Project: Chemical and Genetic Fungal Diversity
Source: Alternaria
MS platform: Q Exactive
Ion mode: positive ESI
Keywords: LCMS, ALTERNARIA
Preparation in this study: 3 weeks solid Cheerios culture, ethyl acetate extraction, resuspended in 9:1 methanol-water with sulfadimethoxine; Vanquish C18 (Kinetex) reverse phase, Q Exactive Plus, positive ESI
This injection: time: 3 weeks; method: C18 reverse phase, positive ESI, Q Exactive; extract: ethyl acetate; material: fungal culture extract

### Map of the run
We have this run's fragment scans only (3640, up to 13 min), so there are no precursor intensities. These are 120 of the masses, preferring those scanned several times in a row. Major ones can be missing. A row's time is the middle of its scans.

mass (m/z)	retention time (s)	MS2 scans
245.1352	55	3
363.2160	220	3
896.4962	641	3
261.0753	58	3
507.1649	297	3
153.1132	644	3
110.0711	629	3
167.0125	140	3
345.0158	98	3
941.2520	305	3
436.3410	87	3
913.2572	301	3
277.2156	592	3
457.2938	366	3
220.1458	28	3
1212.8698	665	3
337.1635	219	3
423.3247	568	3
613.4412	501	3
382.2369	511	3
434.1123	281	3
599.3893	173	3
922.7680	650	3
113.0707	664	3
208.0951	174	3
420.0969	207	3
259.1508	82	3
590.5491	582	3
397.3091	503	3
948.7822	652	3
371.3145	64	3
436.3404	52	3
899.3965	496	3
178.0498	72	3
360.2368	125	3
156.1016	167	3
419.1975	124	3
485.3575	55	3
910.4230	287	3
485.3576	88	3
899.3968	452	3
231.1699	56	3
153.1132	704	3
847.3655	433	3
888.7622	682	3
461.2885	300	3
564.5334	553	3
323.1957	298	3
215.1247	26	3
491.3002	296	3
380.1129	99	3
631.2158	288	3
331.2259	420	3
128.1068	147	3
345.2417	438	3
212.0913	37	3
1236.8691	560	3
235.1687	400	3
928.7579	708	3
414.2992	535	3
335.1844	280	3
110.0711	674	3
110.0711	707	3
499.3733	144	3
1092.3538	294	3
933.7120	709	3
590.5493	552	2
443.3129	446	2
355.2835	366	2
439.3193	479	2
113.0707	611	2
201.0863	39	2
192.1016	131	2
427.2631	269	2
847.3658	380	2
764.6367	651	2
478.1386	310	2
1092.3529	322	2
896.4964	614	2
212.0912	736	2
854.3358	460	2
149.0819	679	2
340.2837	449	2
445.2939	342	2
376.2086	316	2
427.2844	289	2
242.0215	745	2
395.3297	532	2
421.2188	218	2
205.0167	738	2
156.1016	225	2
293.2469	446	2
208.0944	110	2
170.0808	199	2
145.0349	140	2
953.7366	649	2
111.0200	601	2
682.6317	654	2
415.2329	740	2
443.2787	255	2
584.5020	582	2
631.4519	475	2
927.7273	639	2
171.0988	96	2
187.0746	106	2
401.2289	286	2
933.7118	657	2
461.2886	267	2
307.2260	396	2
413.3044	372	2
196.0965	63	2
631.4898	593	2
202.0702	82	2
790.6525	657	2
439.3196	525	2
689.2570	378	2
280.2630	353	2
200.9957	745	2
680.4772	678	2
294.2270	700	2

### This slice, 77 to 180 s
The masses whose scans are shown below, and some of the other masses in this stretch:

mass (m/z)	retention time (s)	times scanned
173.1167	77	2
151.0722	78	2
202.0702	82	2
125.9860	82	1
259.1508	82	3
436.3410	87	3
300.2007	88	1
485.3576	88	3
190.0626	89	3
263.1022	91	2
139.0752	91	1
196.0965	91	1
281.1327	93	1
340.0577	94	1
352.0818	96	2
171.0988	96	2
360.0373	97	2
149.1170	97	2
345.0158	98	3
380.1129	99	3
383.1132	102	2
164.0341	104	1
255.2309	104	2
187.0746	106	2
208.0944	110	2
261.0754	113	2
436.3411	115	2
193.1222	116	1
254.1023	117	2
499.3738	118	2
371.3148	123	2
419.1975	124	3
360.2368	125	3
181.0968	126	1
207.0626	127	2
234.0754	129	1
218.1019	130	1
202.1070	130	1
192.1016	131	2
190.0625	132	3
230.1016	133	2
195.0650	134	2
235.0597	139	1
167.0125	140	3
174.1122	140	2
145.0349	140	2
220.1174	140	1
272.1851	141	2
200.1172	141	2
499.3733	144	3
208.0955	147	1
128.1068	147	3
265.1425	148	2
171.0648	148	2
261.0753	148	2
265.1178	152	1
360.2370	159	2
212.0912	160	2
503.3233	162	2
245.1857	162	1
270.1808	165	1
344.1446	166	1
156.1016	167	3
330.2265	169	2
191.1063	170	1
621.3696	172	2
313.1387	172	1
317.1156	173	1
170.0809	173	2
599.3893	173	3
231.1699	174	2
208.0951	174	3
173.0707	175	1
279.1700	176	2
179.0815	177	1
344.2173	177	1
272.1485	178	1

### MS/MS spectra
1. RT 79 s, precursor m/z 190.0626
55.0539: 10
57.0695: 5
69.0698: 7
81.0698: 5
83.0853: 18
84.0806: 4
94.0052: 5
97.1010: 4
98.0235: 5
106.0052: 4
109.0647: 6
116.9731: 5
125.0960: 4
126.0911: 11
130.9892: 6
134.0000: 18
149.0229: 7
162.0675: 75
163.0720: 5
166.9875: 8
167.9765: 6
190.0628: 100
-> Likely formula C8H12ClNO2 ([M+H]+, ion C8H13ClNO2+).
Peak assignments:
- 55.0539 = C4H7+ (loss of C4H6ClNO2)
- 57.0695 = C4H9+ (loss of C4H4ClNO2)
- 69.0698 = C5H9+ (loss of C3H4ClNO2)
- 81.0698 = C6H9+ (loss of C2H4ClNO2)
- 83.0853 = C6H11+ (loss of C2H2ClNO2)
- 84.0806 = C5H10N+ (loss of C3H3ClO2)
- 94.0052 = C2H5ClNO+ (loss of C6H8O)
- 97.1010 = C7H13+ (loss of CClNO2)
- 98.0235 = C4H4NO2+ (loss of C4H9Cl)
- 106.0052 = C3H5ClNO+ (loss of C5H8O)
- 109.0647 = C7H9O+ (loss of CH4ClNO)
- 116.9731 = C4H2ClO2+ (loss of C4H11N)
- 125.0960 = C8H13O+ (loss of ClNO)
- 126.0911 = C7H12NO+ (loss of CHClO)
- 130.9892 = C5H4ClO2+ (loss of C3H9N)
- 134.0000 = C4H5ClNO2+ (loss of C4H8)
- 162.0675 = C7H13ClNO+ (loss of CO)
- 190.0628 = precursor

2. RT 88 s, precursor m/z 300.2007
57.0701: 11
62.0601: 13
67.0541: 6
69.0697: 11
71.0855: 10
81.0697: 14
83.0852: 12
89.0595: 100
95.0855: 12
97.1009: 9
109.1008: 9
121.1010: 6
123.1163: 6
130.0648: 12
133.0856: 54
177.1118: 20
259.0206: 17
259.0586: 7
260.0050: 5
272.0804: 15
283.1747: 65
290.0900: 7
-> Best ion formula, uncertain: C12H30NO7+.
Possible structures for C12H26O7 [M+NH4]+ (probability):
- Hexaethylene glycol, OCCOCCOCCOCCOCCOCCO 0.35
- COC(COCCOCCOCC(OC)OC)OC 0.03
- something else 0.62
Peak assignments:
- 57.0701 = C4H9+
- 67.0541 = C5H7+
- 69.0697 = C5H9+
- 71.0855 = C5H11+
- 81.0697 = C6H9+
- 83.0852 = C6H11+
- 89.0595 = C4H9O2+
- 95.0855 = C7H11+
- 97.1009 = C7H13+
- 109.1008 = C8H13+
- 123.1163 = C9H15+
- 133.0856 = C6H13O3+
- 283.1747 = C12H27O7+ (loss of NH3)

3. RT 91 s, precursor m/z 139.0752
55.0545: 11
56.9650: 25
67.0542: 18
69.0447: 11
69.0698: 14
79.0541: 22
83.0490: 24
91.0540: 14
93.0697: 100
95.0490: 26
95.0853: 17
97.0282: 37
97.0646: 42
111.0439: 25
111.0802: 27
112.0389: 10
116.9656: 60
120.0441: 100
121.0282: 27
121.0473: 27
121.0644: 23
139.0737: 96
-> Ion formula C8H11O2+; adduct and structure open.
Peak assignments:
- 55.0545 = C4H7+ (loss of C4H4O2)
- 67.0542 = C5H7+ (loss of C3H4O2)
- 69.0698 = C5H9+ (loss of C3H2O2)
- 79.0541 = C6H7+ (loss of C2H4O2)
- 83.0490 = C5H7O+ (loss of C3H4O)
- 91.0540 = C7H7+ (loss of CH4O2)
- 93.0697 = C7H9+ (loss of CH2O2)
- 95.0490 = C6H7O+ (loss of C2H4O)
- 95.0853 = C7H11+ (loss of CO2)
- 97.0282 = C5H5O2+ (loss of C3H6)
- 97.0646 = C6H9O+ (loss of C2H2O)
- 111.0439 = C6H7O2+ (loss of C2H4)
- 111.0802 = C7H11O+ (loss of CO)
- 121.0644 = C8H9O+ (loss of H2O)
- 139.0737 = precursor

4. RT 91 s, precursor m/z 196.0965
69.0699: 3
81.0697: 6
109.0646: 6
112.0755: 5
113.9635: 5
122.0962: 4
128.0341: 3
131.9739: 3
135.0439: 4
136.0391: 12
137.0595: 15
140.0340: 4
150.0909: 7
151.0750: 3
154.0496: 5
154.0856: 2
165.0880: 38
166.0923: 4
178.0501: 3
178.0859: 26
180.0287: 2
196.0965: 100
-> Ion formula C10H14NO3+; adduct and structure open.
Peak assignments:
- 69.0699 = C5H9+ (loss of C5H5NO3)
- 81.0697 = C6H9+ (loss of C4H5NO3)
- 109.0646 = C7H9O+ (loss of C3H5NO2)
- 112.0755 = C6H10NO+ (loss of C4H4O2)
- 122.0962 = C8H12N+ (loss of C2H2O3)
- 128.0341 = C5H6NO3+ (loss of C5H8)
- 135.0439 = C8H7O2+ (loss of C2H7NO)
- 136.0391 = C7H6NO2+ (loss of C3H8O)
- 137.0595 = C8H9O2+ (loss of C2H5NO)
- 140.0340 = C6H6NO3+ (loss of C4H8)
- 150.0909 = C9H12NO+ (loss of CH2O2)
- 151.0750 = C9H11O2+ (loss of CH3NO)
- 154.0496 = C7H8NO3+ (loss of C3H6)
- 154.0856 = C8H12NO2+ (loss of C2H2O)
- 178.0859 = C10H12NO2+ (loss of H2O)
- 196.0965 = precursor

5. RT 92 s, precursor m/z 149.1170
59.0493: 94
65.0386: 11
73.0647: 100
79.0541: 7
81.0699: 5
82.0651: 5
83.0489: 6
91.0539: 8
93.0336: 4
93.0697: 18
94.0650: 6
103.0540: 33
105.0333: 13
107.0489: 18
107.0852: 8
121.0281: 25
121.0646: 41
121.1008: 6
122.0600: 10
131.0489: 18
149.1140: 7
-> Likely formula C7H16O3 ([M+H]+, ion C7H17O3+). Likely class: Organooxygen compounds.
Peak assignments:
- 59.0493 = C3H7O+ (loss of C4H10O2)
- 65.0386 = C5H5+
- 73.0647 = C4H9O+ (loss of C3H8O2)
- 79.0541 = C6H7+
- 81.0699 = C6H9+
- 83.0489 = C5H7O+

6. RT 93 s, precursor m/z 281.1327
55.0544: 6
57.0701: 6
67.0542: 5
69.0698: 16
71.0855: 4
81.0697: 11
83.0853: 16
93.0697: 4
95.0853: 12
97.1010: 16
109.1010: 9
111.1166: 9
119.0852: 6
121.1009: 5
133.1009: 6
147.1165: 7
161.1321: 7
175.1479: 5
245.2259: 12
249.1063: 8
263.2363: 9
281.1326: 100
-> Likely formula C9H18N6O3 ([M+Na]+, ion C9H18N6NaO3+). Another ion of the same compound would help confirm this.
Peak assignments:
- 55.0544 = C4H7+
- 57.0701 = C4H9+
- 67.0542 = C5H7+
- 69.0698 = C5H9+
- 71.0855 = C5H11+
- 249.1063 = C8H14N6NaO2+ (loss of CH4O)
- 281.1326 = precursor

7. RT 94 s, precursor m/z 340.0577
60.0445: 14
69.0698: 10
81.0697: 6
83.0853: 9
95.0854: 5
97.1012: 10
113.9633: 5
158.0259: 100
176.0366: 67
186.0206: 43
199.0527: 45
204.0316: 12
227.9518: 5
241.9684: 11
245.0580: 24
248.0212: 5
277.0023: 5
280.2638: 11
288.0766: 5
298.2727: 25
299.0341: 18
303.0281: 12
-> Probably not a sample metabolite as such: iron adduct ion, FeC14H20O6+.

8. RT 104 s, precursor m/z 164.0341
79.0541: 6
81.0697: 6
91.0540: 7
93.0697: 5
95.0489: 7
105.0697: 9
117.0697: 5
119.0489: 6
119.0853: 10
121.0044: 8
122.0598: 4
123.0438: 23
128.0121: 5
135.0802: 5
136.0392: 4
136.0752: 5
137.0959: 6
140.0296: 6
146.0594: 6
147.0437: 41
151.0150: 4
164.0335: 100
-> Mass differences fit CO to 136.0392, 2 H2O to 128.0121. No confident formula. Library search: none.

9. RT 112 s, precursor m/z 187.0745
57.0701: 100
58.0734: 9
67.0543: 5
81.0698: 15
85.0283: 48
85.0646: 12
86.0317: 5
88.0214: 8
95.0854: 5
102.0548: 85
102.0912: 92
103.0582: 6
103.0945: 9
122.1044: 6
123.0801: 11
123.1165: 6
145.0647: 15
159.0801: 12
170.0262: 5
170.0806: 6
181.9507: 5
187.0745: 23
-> Best ion formula, uncertain: C12H11O2+.

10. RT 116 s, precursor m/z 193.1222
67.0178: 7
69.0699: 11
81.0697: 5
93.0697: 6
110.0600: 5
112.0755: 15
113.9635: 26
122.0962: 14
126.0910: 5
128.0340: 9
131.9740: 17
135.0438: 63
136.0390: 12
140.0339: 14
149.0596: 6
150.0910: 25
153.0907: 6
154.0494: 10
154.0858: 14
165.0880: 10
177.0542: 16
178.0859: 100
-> Best ion formula, uncertain: C12H17O2+. Much of the strong signal is not assigned to this ion.

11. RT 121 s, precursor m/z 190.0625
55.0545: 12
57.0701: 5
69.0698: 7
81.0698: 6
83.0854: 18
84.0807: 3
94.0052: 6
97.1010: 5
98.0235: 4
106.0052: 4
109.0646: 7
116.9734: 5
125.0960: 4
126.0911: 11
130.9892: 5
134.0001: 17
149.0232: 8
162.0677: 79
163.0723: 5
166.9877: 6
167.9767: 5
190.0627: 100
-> Likely formula C8H12ClNO2 ([M+H]+, ion C8H13ClNO2+).
Peak assignments:
- 55.0545 = C4H7+ (loss of C4H6ClNO2)
- 57.0701 = C4H9+ (loss of C4H4ClNO2)
- 69.0698 = C5H9+ (loss of C3H4ClNO2)
- 81.0698 = C6H9+ (loss of C2H4ClNO2)
- 83.0854 = C6H11+ (loss of C2H2ClNO2)
- 94.0052 = C2H5ClNO+ (loss of C6H8O)
- 97.1010 = C7H13+ (loss of CClNO2)
- 98.0235 = C4H4NO2+ (loss of C4H9Cl)
- 106.0052 = C3H5ClNO+ (loss of C5H8O)
- 109.0646 = C7H9O+ (loss of CH4ClNO)
- 116.9734 = C4H2ClO2+ (loss of C4H11N)
- 125.0960 = C8H13O+ (loss of ClNO)
- 126.0911 = C7H12NO+ (loss of CHClO)
- 130.9892 = C5H4ClO2+ (loss of C3H9N)
- 134.0001 = C4H5ClNO2+ (loss of C4H8)
- 162.0677 = C7H13ClNO+ (loss of CO)
- 190.0627 = precursor

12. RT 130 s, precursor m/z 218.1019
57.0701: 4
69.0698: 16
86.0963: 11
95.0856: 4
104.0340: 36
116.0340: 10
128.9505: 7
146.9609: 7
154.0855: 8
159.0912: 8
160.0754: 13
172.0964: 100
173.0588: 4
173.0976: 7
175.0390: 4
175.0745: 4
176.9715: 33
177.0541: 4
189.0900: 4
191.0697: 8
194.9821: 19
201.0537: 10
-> Likely formula C9H15NO5 ([M+H]+, ion C9H16NO5+). Likely class: Carboxylic acids and derivatives.
Peak assignments:
- 69.0698 = C5H9+ (loss of C4H7NO5)
- 86.0963 = C5H12N+ (loss of C4H4O5)
- 104.0340 = C3H6NO3+ (loss of C6H10O2)
- 116.0340 = C4H6NO3+ (loss of C5H10O2)
- 154.0855 = C8H12NO2+ (loss of CH2O2 + H2O)
- 172.0964 = C8H14NO3+ (loss of CH2O2)

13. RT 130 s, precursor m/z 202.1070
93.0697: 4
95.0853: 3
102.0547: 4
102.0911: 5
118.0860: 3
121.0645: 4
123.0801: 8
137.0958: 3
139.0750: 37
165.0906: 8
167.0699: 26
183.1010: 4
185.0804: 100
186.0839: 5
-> Ion formula C9H16NO4+; adduct and structure open.
Peak assignments:
- 123.0801 = C8H11O+ (loss of CH5NO3)
- 139.0750 = C8H11O2+ (loss of CH5NO2)
- 167.0699 = C9H11O3+ (loss of H2O + NH3)
- 185.0804 = C9H13O4+ (loss of NH3)

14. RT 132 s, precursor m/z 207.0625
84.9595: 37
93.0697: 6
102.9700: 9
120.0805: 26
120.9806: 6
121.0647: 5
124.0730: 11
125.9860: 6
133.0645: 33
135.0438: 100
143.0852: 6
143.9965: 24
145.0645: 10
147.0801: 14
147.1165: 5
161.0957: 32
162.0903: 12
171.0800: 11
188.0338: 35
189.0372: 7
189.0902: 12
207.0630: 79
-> By mass alone: 93.0697 C7H9+. No confident formula. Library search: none.

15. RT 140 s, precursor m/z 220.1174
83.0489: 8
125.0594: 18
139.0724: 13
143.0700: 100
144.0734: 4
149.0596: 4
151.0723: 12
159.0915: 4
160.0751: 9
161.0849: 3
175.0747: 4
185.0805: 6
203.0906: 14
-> Likely formula C9H14O5 ([M+NH4]+, ion C9H18NO5+).
Peak assignments:
- 83.0489 = C5H7O+ (loss of C4H11NO4)
- 125.0594 = C7H9O2+
- 143.0700 = C7H11O3+ (loss of C2H7NO2)
- 185.0805 = C9H13O4+ (loss of H2O + NH3)
- 203.0906 = C9H15O5+ (loss of NH3)

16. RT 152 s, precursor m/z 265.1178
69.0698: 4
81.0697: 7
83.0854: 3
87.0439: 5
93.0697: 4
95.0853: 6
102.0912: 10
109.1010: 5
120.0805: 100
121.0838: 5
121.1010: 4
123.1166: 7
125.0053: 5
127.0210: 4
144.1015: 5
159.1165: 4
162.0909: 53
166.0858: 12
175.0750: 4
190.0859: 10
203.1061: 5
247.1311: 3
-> Likely formula C13H16N2O4 ([M+H]+, ion C13H17N2O4+). Likely class: Carboxylic acids and derivatives.
Possible structures for C13H16N2O4 [M+H]+ (probability):
- 2-[(2-acetamidoacetyl)amino]-3-phenylpropanoic acid, CC(=O)NCC(=O)NC(Cc1ccccc1)C(=O)O 0.16
- 2-[[(2S)-2-acetamido-3-phenylpropanoyl]amino]acetic acid, CC(=O)NC(Cc1ccccc1)C(=O)NCC(=O)O 0.09
- something else 0.75
Peak assignments:
- 81.0697 = C6H9+ (loss of C7H8N2O4)
- 87.0439 = C4H7O2+ (loss of C9H10N2O2)
- 95.0853 = C7H11+ (loss of C6H6N2O4)
- 102.0912 = C5H12NO+ (loss of C8H5NO3)
- 109.1010 = C8H13+ (loss of C5H4N2O4)
- 120.0805 = C8H10N+ (loss of C5H7NO4)
- 123.1166 = C9H15+ (loss of C4H2N2O4)
- 144.1015 = C7H14NO2+ (loss of C6H3NO2)
- 162.0909 = C10H12NO+ (loss of C3H5NO3)
- 166.0858 = C9H12NO2+ (loss of C4H5NO2)
- 175.0750 = C11H11O2+ (loss of C2H6N2O2)
- 190.0859 = C11H12NO2+ (loss of C2H5NO2)

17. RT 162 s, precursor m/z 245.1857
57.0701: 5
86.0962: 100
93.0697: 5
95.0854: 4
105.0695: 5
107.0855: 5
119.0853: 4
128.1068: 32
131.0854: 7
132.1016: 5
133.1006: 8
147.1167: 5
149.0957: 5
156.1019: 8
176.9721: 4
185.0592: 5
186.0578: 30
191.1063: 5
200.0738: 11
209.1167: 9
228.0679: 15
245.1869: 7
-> Likely formula C12H24N2O3 ([M+H]+, ion C12H25N2O3+). Likely class: Carboxylic acids and derivatives.
Possible structures for C12H24N2O3 [M+H]+ (probability):
- Leucylleucine, CC(C)CC(N)C(=O)NC(CC(C)C)C(=O)O 0.07
- H-Leu-Ile-OH, CCC(C)C(NC(=O)C(N)CC(C)C)C(=O)O 0.04
- something else 0.89
Peak assignments:
- 57.0701 = C4H9+ (loss of C8H16N2O3)
- 86.0962 = C5H12N+ (loss of C7H13NO3)
- 93.0697 = C7H9+
- 95.0854 = C7H11+ (loss of C5H14N2O3)
- 105.0695 = C8H9+
- 107.0855 = C8H11+
- 119.0853 = C9H11+
- 128.1068 = C7H14NO+ (loss of C5H11NO2)
- 131.0854 = C10H11+
- 132.1016 = C6H14NO2+ (loss of C6H11NO)
- 133.1006 = C10H13+
- 147.1167 = C11H15+
- 149.0957 = C10H13O+
- 156.1019 = C8H14NO2+ (loss of C4H11NO)
- 245.1869 = precursor

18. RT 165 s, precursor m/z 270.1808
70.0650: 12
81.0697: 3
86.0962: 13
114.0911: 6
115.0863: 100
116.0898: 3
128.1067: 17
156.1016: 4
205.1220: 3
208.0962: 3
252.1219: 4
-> Likely formula C13H23N3O3 ([M+H]+, ion C13H24N3O3+). Likely class: Carboxylic acids and derivatives.
Peak assignments:
- 70.0650 = C4H8N+
- 86.0962 = C5H12N+ (loss of C8H12N2O3)
- 114.0911 = C6H12NO+ (loss of C7H12N2O2)
- 115.0863 = C5H11N2O+ (loss of C8H13NO2)
- 128.1067 = C7H14NO+ (loss of C6H10N2O2)
- 156.1016 = C8H14NO2+ (loss of C5H10N2O)

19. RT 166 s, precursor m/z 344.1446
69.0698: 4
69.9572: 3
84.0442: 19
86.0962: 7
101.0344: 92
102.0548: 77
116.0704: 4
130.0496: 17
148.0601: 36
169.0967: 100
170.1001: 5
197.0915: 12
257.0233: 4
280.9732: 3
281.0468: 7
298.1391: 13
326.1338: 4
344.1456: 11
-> Likely formula C14H21N3O7 ([M+H]+, ion C14H22N3O7+).
Peak assignments:
- 69.0698 = C5H9+
- 84.0442 = C4H6NO+
- 86.0962 = C5H12N+
- 101.0344 = C3H5N2O2+
- 102.0548 = C4H8NO2+
- 116.0704 = C5H10NO2+
- 130.0496 = C5H8NO3+
- 148.0601 = C5H10NO4+ (loss of C9H12N2O3)
- 169.0967 = C8H13N2O2+ (loss of C6H9NO5)
- 197.0915 = C9H13N2O3+ (loss of C5H9NO4)
- 298.1391 = C13H20N3O5+ (loss of CH2O2)
- 326.1338 = C14H20N3O6+ (loss of H2O)
- 344.1456 = precursor

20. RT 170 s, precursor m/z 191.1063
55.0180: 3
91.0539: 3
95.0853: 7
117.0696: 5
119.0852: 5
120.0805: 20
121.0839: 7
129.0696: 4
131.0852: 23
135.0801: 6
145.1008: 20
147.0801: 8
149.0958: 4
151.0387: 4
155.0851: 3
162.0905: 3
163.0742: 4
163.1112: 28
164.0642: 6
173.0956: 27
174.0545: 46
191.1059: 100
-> Mass differences fit H2O to 173.0956, CO to 163.1112, CH2O2 to 145.1008, C2H4O2 to 131.0852. By mass alone: 163.1112 C11H15O+, 149.0958 C10H13O+, 145.1008 C11H13+, 135.0801 C9H11O+, 131.0852 C10H11+, 129.0696 C10H9+, 120.0805 C8H10N+, 119.0852 C9H11+, 117.0696 C9H9+, 95.0853 C7H11+, 91.0539 C7H7+, 55.0180 C3H3O+. Often a marker: 120.0805 (phenylalanine immonium); isomers are possible. No confident formula. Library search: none.

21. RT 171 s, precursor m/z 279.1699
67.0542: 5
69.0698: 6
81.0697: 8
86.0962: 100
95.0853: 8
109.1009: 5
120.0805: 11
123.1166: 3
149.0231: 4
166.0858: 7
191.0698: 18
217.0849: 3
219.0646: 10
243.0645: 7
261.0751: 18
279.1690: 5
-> Likely formula C15H22N2O3 ([M+H]+, ion C15H23N2O3+). Likely class: Carboxylic acids and derivatives.
Peak assignments:
- 67.0542 = C5H7+
- 69.0698 = C5H9+
- 81.0697 = C6H9+ (loss of C9H14N2O3)
- 86.0962 = C5H12N+ (loss of C10H11NO3)
- 95.0853 = C7H11+ (loss of C8H12N2O3)
- 109.1009 = C8H13+ (loss of C7H10N2O3)
- 120.0805 = C8H10N+ (loss of C7H13NO3)
- 166.0858 = C9H12NO2+ (loss of C6H11NO)
- 191.0698 = C11H11O3+ (loss of C4H12N2)
- 279.1690 = precursor

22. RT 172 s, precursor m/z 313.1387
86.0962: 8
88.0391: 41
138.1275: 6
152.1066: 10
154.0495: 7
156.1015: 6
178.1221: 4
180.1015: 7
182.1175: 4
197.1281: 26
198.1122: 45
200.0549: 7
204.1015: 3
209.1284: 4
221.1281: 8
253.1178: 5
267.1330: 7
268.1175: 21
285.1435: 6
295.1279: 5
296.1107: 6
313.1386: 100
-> Ion formula C14H21N2O6+; adduct and structure open. Likely class: Carboxylic acids and derivatives.
Peak assignments:
- 86.0962 = C5H12N+
- 88.0391 = C3H6NO2+
- 138.1275 = C9H16N+ (loss of C5H5NO6)
- 152.1066 = C9H14NO+ (loss of C5H7NO5)
- 154.0495 = C7H8NO3+ (loss of C7H13NO3)
- 156.1015 = C8H14NO2+ (loss of C6H7NO4)
- 178.1221 = C11H16NO+ (loss of C3H5NO5)
- 180.1015 = C10H14NO2+ (loss of C4H7NO4)
- 182.1175 = C10H16NO2+ (loss of C4H5NO4)
- 197.1281 = C10H17N2O2+ (loss of C4H4O4)
- 198.1122 = C10H16NO3+ (loss of C4H5NO3)
- 200.0549 = C8H10NO5+ (loss of C6H11NO)
- 204.1015 = C12H14NO2+ (loss of C2H7NO4)
- 209.1284 = C11H17N2O2+ (loss of C3H4O4)
- 221.1281 = C12H17N2O2+ (loss of C2H4O4)
- 253.1178 = C12H17N2O4+ (loss of C2H4O2)
- 267.1330 = C13H19N2O4+ (loss of CH2O2)
- 268.1175 = C13H18NO5+ (loss of CH3NO)
- 285.1435 = C13H21N2O5+ (loss of CO)
- 295.1279 = C14H19N2O5+ (loss of H2O)
- 313.1386 = precursor

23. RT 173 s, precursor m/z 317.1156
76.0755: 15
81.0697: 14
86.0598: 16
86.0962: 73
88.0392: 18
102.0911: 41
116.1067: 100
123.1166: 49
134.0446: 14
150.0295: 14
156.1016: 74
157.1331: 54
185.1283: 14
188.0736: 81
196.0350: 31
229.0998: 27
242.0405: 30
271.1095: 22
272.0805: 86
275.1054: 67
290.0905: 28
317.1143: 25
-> Likely formula C13H20N2O5S ([M+H]+, ion C13H21N2O5S+). Likely class: Carboxylic acids and derivatives.
Peak assignments:
- 76.0755 = C3H10NO+
- 81.0697 = C6H9+
- 86.0598 = C4H8NO+
- 86.0962 = C5H12N+
- 88.0392 = C3H6NO2+
- 102.0911 = C5H12NO+
- 116.1067 = C6H14NO+
- 123.1166 = C9H15+ (loss of C4H6N2O5S)
- 134.0446 = C4H8NO4+ (loss of C9H13NOS)
- 156.1016 = C8H14NO2+ (loss of C5H7NO3S)
- 157.1331 = C8H17N2O+ (loss of C5H4O4S)
- 185.1283 = C9H17N2O2+ (loss of C4H4O3S)
- 188.0736 = C8H14NO2S+ (loss of C5H7NO3)
- 229.0998 = C10H17N2O2S+ (loss of C3H4O3)
- 275.1054 = C11H19N2O4S+ (loss of C2H2O)
- 317.1143 = precursor

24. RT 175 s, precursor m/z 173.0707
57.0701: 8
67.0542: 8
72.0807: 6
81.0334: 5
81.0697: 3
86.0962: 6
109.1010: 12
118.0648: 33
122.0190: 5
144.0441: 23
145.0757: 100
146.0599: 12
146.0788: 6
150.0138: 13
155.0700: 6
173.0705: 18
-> Ion formula C10H9N2O+; adduct and structure open.
Peak assignments:
- 81.0334 = C5H5O+ (loss of C5H4N2)
- 118.0648 = C8H8N+ (loss of C2HNO)
- 144.0441 = C9H6NO+ (loss of CH3N)
- 145.0757 = C9H9N2+ (loss of CO)
- 146.0599 = C9H8NO+ (loss of HCN)
- 173.0705 = precursor

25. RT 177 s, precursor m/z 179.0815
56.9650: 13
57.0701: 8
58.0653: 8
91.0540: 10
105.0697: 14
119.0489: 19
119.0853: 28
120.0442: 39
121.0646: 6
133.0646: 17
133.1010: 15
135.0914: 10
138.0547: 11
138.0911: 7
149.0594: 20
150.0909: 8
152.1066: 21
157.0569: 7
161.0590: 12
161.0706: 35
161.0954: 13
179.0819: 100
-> Ion formula C9H11N2O2+; adduct and structure open.
Peak assignments:
- 58.0653 = C3H8N+ (loss of C6H3NO2)
- 91.0540 = C7H7+ (loss of C2H4N2O2)
- 105.0697 = C8H9+ (loss of CH2N2O2)
- 119.0489 = C8H7O+ (loss of CH4N2O)
- 120.0442 = C7H6NO+ (loss of C2H5NO)
- 121.0646 = C8H9O+ (loss of CH2N2O)
- 135.0914 = C8H11N2+ (loss of CO2)
- 138.0547 = C7H8NO2+ (loss of C2H3N)
- 161.0706 = C9H9N2O+ (loss of H2O)
- 179.0819 = precursor

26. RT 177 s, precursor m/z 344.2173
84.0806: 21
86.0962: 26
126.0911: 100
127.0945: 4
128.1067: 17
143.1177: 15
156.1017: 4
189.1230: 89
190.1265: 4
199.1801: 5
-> Likely formula C16H29N3O5 ([M+H]+, ion C16H30N3O5+). Likely class: Carboxylic acids and derivatives.
Possible structures for C16H29N3O5 [M+H]+ (probability):
- CC(=O)NCCCCC(NC(=O)C(CC(C)C)NC(C)=O)C(=O)O (in silico) 0.15
- CCC(C)C(NC(C)=O)C(=O)NC(CCCCNC(C)=O)C(=O)O (in silico) 0.04
- something else 0.81
Peak assignments:
- 84.0806 = C5H10N+
- 86.0962 = C5H12N+
- 126.0911 = C7H12NO+
- 128.1067 = C7H14NO+
- 143.1177 = C7H15N2O+
- 156.1017 = C8H14NO2+ (loss of C8H16N2O3)
- 189.1230 = C8H17N2O3+ (loss of C8H13NO2)
- 199.1801 = C11H23N2O+ (loss of C5H7NO4)

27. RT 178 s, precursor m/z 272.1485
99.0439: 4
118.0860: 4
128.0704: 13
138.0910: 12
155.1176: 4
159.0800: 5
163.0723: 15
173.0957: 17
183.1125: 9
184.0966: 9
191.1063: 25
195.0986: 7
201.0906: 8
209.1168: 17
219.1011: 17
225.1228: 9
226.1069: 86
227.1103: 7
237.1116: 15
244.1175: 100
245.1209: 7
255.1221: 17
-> Ion formula C13H22NO5+; adduct and structure open.
Peak assignments:
- 99.0439 = C5H7O2+ (loss of C8H15NO3)
- 159.0800 = C11H11O+
- 173.0957 = C12H13O+
- 184.0966 = C9H14NO3+ (loss of C4H8O2)
- 191.1063 = C12H15O2+
- 201.0906 = C13H13O2+
- 209.1168 = C12H17O3+ (loss of CH5NO2)
- 219.1011 = C13H15O3+ (loss of 2 H2O + NH3)
- 226.1069 = C11H16NO4+ (loss of C2H6O)
- 237.1116 = C13H17O4+ (loss of H2O + NH3)
- 244.1175 = C11H18NO5+ (loss of C2H4)
- 255.1221 = C13H19O5+ (loss of NH3)

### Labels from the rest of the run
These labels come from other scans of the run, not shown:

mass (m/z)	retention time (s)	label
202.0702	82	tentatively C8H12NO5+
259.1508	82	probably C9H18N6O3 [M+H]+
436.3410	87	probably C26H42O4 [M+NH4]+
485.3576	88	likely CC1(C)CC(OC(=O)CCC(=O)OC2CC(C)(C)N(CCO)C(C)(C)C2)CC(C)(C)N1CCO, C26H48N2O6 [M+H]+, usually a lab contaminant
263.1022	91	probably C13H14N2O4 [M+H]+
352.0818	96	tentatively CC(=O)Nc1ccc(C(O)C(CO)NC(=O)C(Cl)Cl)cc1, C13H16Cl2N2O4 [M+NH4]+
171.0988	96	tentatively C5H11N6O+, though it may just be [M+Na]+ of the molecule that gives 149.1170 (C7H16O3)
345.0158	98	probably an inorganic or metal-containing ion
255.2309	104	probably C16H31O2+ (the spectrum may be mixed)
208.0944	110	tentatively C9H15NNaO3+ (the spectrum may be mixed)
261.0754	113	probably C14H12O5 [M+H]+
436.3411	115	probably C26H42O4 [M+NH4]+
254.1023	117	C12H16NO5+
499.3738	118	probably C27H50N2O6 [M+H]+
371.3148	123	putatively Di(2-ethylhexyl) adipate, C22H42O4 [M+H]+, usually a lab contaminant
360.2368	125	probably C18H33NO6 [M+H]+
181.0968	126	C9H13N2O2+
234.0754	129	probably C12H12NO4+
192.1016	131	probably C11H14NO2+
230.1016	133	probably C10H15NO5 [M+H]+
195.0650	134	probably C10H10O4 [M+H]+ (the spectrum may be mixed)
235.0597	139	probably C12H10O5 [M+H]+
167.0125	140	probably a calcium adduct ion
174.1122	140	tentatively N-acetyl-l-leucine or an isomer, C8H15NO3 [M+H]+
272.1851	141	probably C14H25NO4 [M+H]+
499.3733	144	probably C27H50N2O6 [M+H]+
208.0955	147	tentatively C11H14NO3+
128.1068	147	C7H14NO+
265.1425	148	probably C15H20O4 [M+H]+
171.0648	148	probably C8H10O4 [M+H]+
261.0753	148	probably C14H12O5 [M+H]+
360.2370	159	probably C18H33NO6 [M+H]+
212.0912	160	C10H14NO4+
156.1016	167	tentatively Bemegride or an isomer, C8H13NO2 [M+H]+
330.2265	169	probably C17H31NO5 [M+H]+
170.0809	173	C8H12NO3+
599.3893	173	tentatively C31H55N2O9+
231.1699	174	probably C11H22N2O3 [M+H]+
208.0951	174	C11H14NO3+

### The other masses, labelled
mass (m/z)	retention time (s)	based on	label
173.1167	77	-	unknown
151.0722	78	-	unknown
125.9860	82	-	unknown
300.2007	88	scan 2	tentatively C12H30NO7+
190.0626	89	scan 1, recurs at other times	probably C8H12ClNO2 [M+H]+ (perhaps background, or a peak's tail)
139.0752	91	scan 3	C8H11O2+
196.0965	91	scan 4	C10H14NO3+
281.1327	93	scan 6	probably C9H18N6O3 [M+Na]+
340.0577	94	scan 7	probably an iron adduct ion
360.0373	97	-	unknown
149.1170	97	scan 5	probably C7H16O3 [M+H]+
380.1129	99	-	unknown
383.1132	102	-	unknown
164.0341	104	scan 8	unknown
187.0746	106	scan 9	tentatively C12H11O2+
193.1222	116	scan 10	tentatively C12H17O2+ (the spectrum may be mixed)
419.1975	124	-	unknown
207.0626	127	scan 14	unknown
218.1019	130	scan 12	probably C9H15NO5 [M+H]+
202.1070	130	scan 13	C9H16NO4+
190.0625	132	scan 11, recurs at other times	probably C8H12ClNO2 [M+H]+ (perhaps background, or a peak's tail)
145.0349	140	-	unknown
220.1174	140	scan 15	probably C9H14O5 [M+NH4]+
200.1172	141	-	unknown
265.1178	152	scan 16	probably C13H16N2O4 [M+H]+
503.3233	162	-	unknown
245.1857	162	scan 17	probably C12H24N2O3 [M+H]+
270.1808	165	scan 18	probably C13H23N3O3 [M+H]+
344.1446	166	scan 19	probably C14H21N3O7 [M+H]+
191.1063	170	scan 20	unknown
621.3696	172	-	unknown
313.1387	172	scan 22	C14H21N2O6+
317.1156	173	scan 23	probably C13H20N2O5S [M+H]+
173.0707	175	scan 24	C10H9N2O+
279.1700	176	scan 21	probably C15H22N2O3 [M+H]+
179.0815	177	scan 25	C9H11N2O2+
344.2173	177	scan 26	probably C16H29N3O5 [M+H]+
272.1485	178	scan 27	C13H22NO5+